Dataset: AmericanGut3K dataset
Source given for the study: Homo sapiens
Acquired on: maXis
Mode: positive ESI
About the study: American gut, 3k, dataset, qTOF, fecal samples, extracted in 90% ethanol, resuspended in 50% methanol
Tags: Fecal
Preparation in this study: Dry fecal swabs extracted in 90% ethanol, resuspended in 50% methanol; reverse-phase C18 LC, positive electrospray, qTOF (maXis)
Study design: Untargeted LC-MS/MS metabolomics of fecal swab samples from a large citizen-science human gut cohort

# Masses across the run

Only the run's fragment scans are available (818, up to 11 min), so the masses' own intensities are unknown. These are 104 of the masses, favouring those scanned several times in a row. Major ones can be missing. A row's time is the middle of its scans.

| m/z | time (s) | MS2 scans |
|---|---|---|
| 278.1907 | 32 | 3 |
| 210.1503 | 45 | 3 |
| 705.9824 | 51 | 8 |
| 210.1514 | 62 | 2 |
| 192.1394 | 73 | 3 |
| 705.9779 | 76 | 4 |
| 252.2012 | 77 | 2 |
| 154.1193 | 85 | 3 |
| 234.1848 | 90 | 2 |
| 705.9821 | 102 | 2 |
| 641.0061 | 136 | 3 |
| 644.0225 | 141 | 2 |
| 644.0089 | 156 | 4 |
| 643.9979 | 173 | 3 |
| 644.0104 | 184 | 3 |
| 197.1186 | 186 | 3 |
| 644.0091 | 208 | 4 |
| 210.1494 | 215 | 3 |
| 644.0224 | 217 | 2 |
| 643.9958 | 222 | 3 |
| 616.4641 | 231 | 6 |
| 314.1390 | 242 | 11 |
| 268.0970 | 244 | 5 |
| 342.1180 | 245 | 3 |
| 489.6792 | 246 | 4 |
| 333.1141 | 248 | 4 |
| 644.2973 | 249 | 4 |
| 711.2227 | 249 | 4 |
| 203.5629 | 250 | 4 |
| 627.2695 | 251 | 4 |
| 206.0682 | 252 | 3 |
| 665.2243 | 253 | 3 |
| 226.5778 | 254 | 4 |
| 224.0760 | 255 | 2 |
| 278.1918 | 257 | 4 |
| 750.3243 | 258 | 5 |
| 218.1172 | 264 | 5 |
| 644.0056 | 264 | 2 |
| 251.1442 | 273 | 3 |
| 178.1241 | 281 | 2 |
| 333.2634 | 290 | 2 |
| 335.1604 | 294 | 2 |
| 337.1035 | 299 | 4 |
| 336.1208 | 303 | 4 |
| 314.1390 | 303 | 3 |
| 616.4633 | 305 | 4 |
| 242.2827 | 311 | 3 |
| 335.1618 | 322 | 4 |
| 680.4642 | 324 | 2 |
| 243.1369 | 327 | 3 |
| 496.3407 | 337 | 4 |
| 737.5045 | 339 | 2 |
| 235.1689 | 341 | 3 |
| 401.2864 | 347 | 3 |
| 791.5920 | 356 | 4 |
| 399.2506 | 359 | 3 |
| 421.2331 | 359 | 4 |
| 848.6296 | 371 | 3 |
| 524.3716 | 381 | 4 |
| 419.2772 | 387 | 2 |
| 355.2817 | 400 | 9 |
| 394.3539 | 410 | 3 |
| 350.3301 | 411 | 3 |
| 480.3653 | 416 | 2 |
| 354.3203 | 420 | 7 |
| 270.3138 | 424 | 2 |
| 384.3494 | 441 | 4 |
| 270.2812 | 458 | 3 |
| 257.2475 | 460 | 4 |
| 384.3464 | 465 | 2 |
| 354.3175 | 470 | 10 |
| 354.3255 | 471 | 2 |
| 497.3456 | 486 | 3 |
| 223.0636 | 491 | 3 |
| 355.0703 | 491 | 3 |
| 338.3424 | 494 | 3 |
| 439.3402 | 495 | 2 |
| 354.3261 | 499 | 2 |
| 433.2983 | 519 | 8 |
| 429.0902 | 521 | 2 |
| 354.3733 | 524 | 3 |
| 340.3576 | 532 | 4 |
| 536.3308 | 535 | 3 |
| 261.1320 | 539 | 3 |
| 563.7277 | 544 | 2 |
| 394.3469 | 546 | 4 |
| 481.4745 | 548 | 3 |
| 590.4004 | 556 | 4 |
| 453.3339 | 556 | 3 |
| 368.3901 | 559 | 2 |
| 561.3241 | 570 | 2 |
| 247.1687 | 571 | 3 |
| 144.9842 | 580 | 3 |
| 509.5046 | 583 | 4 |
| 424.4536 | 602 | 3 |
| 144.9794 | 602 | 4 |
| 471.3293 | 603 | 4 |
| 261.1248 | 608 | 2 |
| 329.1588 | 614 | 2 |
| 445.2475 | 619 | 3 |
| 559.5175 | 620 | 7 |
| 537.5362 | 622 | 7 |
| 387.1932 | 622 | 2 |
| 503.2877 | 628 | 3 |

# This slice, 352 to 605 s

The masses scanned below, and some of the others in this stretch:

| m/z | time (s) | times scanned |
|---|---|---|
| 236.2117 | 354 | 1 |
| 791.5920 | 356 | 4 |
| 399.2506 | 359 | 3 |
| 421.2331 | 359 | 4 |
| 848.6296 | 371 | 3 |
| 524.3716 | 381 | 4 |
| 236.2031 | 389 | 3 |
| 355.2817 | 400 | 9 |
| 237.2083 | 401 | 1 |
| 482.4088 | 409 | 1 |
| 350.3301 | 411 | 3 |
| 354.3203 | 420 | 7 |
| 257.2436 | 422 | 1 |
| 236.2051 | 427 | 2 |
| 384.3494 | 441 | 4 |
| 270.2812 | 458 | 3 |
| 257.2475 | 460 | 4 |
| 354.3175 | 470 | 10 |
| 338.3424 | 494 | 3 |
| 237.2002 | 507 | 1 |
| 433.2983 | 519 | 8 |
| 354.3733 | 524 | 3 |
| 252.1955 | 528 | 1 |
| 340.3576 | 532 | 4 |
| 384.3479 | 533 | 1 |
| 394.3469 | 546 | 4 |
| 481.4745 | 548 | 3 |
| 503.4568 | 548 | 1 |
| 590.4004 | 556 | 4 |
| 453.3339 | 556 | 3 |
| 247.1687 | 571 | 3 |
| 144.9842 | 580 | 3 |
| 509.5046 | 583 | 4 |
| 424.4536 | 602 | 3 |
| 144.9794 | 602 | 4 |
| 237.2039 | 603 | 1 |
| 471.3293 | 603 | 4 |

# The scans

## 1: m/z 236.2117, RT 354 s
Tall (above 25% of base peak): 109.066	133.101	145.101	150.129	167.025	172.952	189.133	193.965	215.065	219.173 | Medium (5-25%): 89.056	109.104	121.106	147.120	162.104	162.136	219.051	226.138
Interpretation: By mass alone: 133.101 C10H13+.

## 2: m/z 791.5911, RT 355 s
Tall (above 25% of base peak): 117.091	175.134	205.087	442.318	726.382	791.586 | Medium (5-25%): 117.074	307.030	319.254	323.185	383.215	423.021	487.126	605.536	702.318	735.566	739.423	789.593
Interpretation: Tentative composition C42H84N2O9P+. This scan alone may not settle the call.

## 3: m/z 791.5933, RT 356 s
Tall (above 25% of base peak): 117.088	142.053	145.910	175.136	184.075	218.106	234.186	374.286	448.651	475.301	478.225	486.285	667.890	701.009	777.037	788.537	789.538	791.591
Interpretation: Tentative composition C42H84N2O9P+. This scan alone may not settle the call.

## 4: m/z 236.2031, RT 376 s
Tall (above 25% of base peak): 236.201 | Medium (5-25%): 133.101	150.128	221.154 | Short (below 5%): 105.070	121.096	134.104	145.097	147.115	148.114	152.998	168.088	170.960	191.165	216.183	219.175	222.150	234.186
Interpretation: Neutral losses: NH3 to 219.175.

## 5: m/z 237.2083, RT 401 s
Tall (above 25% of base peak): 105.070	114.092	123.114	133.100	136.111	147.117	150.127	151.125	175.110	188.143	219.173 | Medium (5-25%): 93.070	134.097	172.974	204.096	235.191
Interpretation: By mass alone: 150.127 C10H16N+.

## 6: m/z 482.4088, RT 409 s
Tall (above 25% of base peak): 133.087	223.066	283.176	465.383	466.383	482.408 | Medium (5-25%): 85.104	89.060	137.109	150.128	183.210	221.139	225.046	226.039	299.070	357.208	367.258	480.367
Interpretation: Neutral losses: NH3 to 465.383. By mass alone: 150.128 C10H16N+, 133.087 C6H13O3+, 89.060 C4H9O2+. Commonly read as 133.087 (polyethylene glycol unit), though other structures fit.

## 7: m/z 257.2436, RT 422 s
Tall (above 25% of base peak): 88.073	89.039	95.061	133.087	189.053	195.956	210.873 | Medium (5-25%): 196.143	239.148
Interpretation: No confident match or formula.

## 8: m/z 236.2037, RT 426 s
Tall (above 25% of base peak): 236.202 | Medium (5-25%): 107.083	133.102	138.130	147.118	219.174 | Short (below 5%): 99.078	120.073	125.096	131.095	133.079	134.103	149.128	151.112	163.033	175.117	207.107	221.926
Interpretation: Not annotated.

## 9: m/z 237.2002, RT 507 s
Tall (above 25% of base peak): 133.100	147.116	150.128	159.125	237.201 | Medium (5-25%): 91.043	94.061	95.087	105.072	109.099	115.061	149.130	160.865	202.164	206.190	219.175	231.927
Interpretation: Unknown.

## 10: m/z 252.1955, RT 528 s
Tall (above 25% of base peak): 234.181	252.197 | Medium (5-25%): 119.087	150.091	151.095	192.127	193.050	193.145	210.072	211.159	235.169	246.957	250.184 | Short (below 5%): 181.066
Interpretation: Tentative composition C15H26NO2+.

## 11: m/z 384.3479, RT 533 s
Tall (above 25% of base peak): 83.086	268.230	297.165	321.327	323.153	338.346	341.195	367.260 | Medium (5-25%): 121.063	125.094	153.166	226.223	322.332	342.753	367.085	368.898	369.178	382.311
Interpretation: Composition C23H46NO3+; not identified further.

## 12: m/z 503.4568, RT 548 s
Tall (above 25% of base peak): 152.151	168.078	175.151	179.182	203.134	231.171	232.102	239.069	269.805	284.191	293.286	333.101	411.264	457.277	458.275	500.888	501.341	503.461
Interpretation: Composition C30H60N2NaO2+; not identified further. Another ion of the same compound would help confirm this.

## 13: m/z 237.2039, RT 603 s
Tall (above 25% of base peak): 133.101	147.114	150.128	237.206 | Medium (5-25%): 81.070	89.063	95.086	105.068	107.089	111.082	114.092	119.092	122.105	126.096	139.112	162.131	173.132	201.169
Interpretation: No annotation.

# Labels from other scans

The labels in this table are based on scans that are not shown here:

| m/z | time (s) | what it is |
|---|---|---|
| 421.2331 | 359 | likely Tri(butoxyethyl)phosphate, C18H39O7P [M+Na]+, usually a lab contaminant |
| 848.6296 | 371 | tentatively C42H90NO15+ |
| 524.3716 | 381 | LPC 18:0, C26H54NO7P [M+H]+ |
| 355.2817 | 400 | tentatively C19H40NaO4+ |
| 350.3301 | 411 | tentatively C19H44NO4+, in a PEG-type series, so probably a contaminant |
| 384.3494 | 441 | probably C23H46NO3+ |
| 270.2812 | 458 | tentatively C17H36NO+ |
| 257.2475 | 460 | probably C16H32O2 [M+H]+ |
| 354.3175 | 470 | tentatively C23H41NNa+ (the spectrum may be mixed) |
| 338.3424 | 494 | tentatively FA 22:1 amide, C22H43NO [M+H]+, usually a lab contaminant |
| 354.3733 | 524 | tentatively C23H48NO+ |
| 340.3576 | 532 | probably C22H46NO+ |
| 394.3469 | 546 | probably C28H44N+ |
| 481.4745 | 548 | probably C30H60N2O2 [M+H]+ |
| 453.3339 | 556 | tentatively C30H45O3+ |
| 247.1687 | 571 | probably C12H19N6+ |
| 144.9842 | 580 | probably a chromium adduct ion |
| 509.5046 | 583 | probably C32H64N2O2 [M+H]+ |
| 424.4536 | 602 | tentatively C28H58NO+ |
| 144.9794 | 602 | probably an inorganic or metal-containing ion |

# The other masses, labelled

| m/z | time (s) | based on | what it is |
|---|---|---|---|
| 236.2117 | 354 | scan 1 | unassigned |
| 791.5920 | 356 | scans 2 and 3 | tentatively C42H84N2O9P+ |
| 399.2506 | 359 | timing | probably [M+H]+ of the molecule that gives 421.2331 (likely Tri(butoxyethyl)phosphate), usually a lab contaminant |
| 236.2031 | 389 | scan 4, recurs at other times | unassigned (perhaps background, or a peak's tail) |
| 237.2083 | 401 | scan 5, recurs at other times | unassigned (perhaps background, or a peak's tail) |
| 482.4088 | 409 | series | probably an ethoxylated polymer, one of a series 44.026 Da apart in neutral mass |
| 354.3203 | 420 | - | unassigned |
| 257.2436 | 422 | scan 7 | unassigned |
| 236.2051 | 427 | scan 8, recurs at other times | unassigned (perhaps background, or a peak's tail) |
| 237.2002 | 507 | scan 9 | unassigned |
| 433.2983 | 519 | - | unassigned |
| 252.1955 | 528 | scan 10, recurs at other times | tentatively C15H26NO2+ (perhaps background, or a peak's tail) |
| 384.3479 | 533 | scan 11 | probably C23H46NO3+ |
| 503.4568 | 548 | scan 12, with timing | probably [M+Na]+ of the molecule that gives 481.4745 (C30H60N2O2) |
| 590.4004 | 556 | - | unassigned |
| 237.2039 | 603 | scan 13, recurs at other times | unassigned (perhaps background, or a peak's tail) |
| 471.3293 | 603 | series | probably an ethoxylated polymer, one of a series 44.026 Da apart in neutral mass |

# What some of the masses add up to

- At 359 s, 2 masses probably come from one molecule, likely Tri(butoxyethyl)phosphate (C18H39O7P), usually a lab contaminant: 421.2331 [M+Na]+ and 399.2506 [M+H]+.
- At 548 s, 2 masses probably come from one molecule, C30H60N2O2: 481.4745 [M+H]+ and 503.4568 [M+Na]+.